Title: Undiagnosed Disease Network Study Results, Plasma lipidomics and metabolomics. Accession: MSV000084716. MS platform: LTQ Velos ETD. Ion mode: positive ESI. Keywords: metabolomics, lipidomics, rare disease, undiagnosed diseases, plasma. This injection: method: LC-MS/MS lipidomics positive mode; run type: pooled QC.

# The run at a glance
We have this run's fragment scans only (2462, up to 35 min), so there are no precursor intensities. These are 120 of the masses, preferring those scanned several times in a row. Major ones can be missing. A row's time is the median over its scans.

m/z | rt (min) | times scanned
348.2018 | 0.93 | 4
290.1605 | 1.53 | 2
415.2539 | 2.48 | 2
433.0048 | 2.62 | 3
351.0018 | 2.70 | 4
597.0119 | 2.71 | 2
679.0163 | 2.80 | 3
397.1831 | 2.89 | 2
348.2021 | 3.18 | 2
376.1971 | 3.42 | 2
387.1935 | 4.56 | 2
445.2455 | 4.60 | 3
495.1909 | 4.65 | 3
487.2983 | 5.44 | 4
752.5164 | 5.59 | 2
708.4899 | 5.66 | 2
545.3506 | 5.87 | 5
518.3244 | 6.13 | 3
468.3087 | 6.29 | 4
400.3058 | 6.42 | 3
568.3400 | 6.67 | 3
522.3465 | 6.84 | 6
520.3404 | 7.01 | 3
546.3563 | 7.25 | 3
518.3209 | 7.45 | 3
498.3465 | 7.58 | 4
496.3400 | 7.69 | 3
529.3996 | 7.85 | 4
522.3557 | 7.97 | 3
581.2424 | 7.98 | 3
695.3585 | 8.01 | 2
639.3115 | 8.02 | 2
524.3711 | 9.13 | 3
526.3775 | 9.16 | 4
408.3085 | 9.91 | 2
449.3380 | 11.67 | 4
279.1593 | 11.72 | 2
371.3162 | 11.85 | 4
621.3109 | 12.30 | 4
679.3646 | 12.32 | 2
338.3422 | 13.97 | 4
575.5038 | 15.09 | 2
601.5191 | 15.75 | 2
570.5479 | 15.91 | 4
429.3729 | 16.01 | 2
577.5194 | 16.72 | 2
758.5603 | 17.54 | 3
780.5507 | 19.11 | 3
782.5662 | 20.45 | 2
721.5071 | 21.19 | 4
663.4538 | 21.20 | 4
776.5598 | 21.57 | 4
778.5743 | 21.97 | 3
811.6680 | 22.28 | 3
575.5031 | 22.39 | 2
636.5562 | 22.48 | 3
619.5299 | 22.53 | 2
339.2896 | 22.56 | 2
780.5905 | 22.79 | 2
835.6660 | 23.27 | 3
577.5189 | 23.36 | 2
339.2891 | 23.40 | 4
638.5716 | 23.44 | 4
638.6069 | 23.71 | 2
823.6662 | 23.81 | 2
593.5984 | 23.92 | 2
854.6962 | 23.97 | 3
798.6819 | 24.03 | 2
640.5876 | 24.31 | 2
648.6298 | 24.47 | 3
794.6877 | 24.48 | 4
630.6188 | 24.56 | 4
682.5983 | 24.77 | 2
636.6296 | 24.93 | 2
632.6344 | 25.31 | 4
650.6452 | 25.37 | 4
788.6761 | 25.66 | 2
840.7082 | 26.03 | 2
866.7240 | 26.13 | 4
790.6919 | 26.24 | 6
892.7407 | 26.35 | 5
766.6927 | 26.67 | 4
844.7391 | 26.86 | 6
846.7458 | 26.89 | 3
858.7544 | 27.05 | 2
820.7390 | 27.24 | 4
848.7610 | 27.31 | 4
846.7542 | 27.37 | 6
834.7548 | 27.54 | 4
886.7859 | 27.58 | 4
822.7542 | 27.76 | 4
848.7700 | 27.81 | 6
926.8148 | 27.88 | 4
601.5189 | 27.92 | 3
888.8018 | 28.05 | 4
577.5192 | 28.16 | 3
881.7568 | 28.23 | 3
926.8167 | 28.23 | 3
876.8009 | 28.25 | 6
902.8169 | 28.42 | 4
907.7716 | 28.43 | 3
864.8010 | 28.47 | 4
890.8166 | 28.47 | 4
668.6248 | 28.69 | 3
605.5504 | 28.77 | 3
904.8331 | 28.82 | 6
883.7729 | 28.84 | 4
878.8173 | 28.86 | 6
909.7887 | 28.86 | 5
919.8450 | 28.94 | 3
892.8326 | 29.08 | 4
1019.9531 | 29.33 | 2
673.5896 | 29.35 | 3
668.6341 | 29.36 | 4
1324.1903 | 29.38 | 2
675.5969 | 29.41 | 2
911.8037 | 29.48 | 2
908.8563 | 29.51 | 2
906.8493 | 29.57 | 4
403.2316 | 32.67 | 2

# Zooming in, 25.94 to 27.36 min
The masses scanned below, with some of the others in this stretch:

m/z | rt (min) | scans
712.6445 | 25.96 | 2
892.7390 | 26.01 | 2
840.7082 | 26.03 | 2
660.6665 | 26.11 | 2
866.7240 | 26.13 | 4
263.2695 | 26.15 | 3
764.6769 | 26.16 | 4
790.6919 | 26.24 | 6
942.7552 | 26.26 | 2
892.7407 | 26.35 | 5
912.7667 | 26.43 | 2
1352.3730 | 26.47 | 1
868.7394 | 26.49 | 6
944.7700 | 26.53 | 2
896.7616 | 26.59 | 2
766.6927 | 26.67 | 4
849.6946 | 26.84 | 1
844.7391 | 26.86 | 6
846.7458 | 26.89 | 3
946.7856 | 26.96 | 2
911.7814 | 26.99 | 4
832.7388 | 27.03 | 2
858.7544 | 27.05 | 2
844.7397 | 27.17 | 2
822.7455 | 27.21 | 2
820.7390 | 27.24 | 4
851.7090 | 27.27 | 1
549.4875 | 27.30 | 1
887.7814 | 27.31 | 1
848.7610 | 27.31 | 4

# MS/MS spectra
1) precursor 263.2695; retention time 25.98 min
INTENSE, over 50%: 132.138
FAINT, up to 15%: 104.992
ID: Tentative composition C14H35N2O2+.
Peak assignments: 132.138 C7H18NO+ loss of C7H17NO

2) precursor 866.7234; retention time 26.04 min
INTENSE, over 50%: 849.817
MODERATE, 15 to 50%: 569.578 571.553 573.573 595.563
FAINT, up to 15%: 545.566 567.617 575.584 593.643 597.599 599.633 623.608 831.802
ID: Tentative composition C55H96NO6+. A better scan would help confirm this. Some main peaks are unassigned, so the spectrum may be mixed.

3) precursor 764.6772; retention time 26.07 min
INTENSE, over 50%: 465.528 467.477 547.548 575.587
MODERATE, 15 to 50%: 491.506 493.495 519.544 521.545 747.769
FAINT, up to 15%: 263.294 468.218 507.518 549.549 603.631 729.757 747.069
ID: Composition C47H90NO6+; not identified further.

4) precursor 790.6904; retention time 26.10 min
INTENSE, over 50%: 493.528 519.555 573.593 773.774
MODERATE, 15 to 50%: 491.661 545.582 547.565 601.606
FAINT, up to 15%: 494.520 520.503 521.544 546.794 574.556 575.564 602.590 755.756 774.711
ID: Composition C49H92NO6+; not identified further. A better scan would help confirm this.

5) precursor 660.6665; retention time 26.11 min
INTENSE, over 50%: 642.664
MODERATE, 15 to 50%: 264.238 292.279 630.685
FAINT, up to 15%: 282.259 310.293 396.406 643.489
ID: Composition C44H86NO2+; not identified further. A better scan would help confirm this.

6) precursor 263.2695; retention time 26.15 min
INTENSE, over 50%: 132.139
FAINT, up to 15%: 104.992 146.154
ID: Tentative composition C14H35N2O2+.
Peak assignments: 132.139 C7H18NO+ loss of C7H17NO

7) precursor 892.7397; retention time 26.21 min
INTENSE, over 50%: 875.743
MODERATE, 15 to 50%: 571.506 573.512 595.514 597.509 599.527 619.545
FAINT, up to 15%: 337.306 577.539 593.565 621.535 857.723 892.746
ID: Tentative composition C57H98NO6+. A better scan would help confirm this.

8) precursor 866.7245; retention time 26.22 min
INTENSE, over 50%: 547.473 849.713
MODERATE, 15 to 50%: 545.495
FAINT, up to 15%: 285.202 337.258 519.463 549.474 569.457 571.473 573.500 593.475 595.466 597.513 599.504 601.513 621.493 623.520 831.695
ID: Composition C55H96NO6+; not identified further.

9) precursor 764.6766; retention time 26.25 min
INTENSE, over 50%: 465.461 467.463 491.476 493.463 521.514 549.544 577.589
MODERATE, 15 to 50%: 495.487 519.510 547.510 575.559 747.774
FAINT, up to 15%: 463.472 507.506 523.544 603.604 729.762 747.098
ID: Tentative composition C47H90NO6+.

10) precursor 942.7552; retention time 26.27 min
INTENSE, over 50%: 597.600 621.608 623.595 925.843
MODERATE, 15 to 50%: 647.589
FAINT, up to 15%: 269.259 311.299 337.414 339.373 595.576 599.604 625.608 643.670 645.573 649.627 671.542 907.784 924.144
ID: Tentative composition C61H100NO6+.

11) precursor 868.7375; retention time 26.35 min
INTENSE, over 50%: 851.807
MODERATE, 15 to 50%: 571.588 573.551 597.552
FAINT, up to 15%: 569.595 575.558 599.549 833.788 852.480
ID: Tentative composition C55H98NO6+. A better scan would help confirm this. Some main peaks are unassigned, so the spectrum may be mixed.

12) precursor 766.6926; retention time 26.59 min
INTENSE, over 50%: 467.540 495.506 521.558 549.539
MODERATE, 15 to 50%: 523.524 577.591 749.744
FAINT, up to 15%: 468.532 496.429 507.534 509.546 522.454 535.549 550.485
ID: Tentative composition C47H92NO6+.

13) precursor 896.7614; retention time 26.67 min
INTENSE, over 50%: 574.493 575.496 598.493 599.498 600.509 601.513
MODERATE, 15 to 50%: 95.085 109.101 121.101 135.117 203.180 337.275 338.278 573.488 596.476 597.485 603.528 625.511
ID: Composition C57H100NO6+; not identified further. The selected precursor is its M+2 isotope peak.

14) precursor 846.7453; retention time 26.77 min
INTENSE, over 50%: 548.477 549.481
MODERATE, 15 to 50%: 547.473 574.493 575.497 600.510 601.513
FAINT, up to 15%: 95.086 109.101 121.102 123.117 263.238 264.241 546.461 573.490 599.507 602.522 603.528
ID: Composition C53H98NO6+; not identified further. The selected precursor is its M+2 isotope peak.

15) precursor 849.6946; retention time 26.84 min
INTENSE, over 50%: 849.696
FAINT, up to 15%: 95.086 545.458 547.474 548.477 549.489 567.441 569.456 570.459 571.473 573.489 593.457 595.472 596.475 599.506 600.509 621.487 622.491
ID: Tentative composition C53H94NaO6+.
Peak assignments: 95.086 C7H11+ | 545.458 C35H61O4+ | 547.474 C35H63O4+ | 549.489 C35H65O4+ | 573.489 C37H65O4+ | 593.457 C37H62NaO4+ | 599.506 C39H67O4+ | 621.487 C39H66NaO4+ | 849.696 C53H94NaO6+ precursor

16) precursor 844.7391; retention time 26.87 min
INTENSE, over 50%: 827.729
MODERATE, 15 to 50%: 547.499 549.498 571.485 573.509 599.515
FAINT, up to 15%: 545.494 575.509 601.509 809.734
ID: Composition C53H98NO6+; not identified further. A better scan would help confirm this.

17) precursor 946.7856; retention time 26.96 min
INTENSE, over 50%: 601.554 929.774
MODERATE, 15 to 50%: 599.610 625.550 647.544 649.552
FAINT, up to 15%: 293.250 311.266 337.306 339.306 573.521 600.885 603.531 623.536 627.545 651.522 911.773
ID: Tentative composition C61H104NO6+.

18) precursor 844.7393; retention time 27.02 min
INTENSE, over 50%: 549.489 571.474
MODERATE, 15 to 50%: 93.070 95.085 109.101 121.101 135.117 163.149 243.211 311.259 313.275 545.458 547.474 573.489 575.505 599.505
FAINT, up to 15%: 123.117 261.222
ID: Lipid: TG 50:4 (C53H94O6, [M+NH4]+).
Peak assignments: 93.070 C7H9+ | 95.085 C7H11+ | 109.101 C8H13+ | 121.101 C9H13+ | 123.117 C9H15+ | 135.117 C10H15+ | 163.149 C12H19+ | 243.211 C18H27+ | 261.222 C18H29O+ | 311.259 C19H35O3+ | 313.275 C19H37O3+ | 545.458 C35H61O4+ | 547.474 C35H63O4+ | 549.489 C35H65O4+ | 571.474 C37H63O4+ | 573.489 C37H65O4+ | 575.505 C37H67O4+ | 599.505 C39H67O4+

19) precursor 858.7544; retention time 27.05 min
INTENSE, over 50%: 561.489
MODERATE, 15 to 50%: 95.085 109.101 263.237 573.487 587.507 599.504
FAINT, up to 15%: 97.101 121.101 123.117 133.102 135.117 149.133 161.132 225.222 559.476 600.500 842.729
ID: [M+NH4]+ of TG 51:4, C54H96O6 (rule-based lipid annotation).
Peak assignments: 95.085 C7H11+ | 97.101 C7H13+ | 109.101 C8H13+ | 121.101 C9H13+ | 123.117 C9H15+ | 133.102 C10H13+ | 135.117 C10H15+ | 149.133 C11H17+ | 161.132 C12H17+ | 225.222 C15H29O+ | 263.237 C18H31O+ | 561.489 C36H65O4+ | 573.487 C37H65O4+ | 587.507 C38H67O4+ | 599.504 C39H67O4+ | 600.500 C38H66NO4+

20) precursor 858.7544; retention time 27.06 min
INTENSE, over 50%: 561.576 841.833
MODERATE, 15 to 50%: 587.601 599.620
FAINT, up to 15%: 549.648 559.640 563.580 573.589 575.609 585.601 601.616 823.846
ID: Tentative composition C54H100NO6+. Some main peaks are unassigned, so the spectrum may be mixed.

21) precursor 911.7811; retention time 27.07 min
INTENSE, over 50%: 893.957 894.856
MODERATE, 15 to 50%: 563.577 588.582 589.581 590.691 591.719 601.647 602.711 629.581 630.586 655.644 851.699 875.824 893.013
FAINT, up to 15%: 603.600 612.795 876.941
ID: Tentative composition C57H103N2O6+. Another ion of the same compound would help confirm this.

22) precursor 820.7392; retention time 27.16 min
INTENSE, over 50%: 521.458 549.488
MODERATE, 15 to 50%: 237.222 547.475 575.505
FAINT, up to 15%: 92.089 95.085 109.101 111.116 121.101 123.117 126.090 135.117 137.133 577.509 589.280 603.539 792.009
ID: triacylglycerol; TG 48:2; C51H94O6; [M+NH4]+.
Peak assignments: 95.085 C7H11+ | 109.101 C8H13+ | 121.101 C9H13+ | 123.117 C9H15+ | 135.117 C10H15+ | 137.133 C10H17+ | 237.222 C16H29O+ | 521.458 C33H61O4+ | 547.475 C35H63O4+ | 549.488 C35H65O4+ | 575.505 C37H67O4+

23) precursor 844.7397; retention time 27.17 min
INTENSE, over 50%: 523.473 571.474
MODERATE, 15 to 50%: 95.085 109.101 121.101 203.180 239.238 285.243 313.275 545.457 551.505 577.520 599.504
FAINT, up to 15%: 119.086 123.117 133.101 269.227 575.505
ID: Level 3: TG 50:4 | C53H94O6 | [M+NH4]+.
Peak assignments: 95.085 C7H11+ | 109.101 C8H13+ | 119.086 C9H11+ | 121.101 C9H13+ | 123.117 C9H15+ | 133.101 C10H13+ | 203.180 C15H23+ | 239.238 C16H31O+ | 269.227 C20H29+ | 285.243 C17H33O3+ | 313.275 C19H37O3+ | 523.473 C33H63O4+ | 545.457 C35H61O4+ | 551.505 C35H67O4+ | 571.474 C37H63O4+ | 575.505 C37H67O4+ | 577.520 C37H69O4+ | 599.504 C39H67O4+

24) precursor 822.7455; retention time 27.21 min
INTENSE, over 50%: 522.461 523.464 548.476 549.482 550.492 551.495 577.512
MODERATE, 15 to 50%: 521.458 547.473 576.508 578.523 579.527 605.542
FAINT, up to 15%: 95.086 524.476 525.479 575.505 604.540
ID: Tentative composition C51H98NO6+. The selected precursor is its M+2 isotope peak.

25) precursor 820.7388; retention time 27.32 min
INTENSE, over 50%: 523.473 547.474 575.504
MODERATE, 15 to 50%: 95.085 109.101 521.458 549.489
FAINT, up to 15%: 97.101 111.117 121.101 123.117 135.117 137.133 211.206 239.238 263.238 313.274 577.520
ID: Level 3: TG 48:2 | C51H94O6 | [M+NH4]+.
Peak assignments: 95.085 C7H11+ | 97.101 C7H13+ | 109.101 C8H13+ | 111.117 C8H15+ | 121.101 C9H13+ | 123.117 C9H15+ | 135.117 C10H15+ | 137.133 C10H17+ | 211.206 C14H27O+ | 239.238 C16H31O+ | 263.238 C18H31O+ | 313.274 C19H37O3+ | 521.458 C33H61O4+ | 523.473 C33H63O4+ | 547.474 C35H63O4+ | 549.489 C35H65O4+ | 575.504 C37H67O4+ | 577.520 C37H69O4+

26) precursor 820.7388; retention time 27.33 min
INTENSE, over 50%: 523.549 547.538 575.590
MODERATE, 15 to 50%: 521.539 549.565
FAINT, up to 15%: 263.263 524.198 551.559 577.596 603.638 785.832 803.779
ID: Composition C51H98NO6+; not identified further. A better scan would help confirm this.

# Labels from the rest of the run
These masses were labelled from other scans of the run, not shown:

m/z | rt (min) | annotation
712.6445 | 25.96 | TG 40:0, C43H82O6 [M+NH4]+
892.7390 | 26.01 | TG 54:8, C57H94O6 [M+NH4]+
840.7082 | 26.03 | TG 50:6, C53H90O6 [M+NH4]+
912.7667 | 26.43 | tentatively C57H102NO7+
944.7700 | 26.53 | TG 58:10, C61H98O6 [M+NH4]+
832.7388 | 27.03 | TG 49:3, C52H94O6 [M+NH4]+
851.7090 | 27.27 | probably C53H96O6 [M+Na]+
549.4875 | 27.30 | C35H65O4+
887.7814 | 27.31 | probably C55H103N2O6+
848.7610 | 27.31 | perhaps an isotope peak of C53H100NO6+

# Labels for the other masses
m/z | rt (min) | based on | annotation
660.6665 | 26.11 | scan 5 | probably C44H86NO2+
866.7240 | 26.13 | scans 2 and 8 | tentatively C55H96NO6+ (the spectrum may be mixed)
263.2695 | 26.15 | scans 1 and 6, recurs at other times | tentatively C14H35N2O2+ (perhaps background, or a peak's tail)
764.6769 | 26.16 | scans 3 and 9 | probably C47H90NO6+
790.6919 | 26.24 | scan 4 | probably C49H92NO6+
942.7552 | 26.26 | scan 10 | tentatively C61H100NO6+
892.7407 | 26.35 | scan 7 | tentatively C57H98NO6+
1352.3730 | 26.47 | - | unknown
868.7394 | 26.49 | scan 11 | tentatively C55H98NO6+ (the spectrum may be mixed)
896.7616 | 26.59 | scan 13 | perhaps an isotope peak of C57H100NO6+
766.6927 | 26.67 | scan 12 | tentatively C47H92NO6+
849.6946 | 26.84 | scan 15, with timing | probably [M+Na]+ of the molecule that gives 844.7391 (TG 50:4)
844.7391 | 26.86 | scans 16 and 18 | TG 50:4, C53H94O6 [M+NH4]+
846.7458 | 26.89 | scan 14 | perhaps an isotope peak of C53H98NO6+
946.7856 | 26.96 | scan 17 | tentatively C61H104NO6+
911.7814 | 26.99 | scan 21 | tentatively C57H103N2O6+
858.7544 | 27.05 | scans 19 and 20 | TG 51:4, C54H96O6 [M+NH4]+
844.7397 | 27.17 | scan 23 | TG 50:4, C53H94O6 [M+NH4]+
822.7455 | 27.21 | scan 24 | perhaps an isotope peak of C51H98NO6+
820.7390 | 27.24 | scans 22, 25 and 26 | TG 48:2, C51H94O6 [M+NH4]+

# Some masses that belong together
- At 26.86 min, 2 masses probably come from one molecule, TG 50:4 (C53H94O6): 844.7391 [M+NH4]+ and 849.6946 [M+Na]+.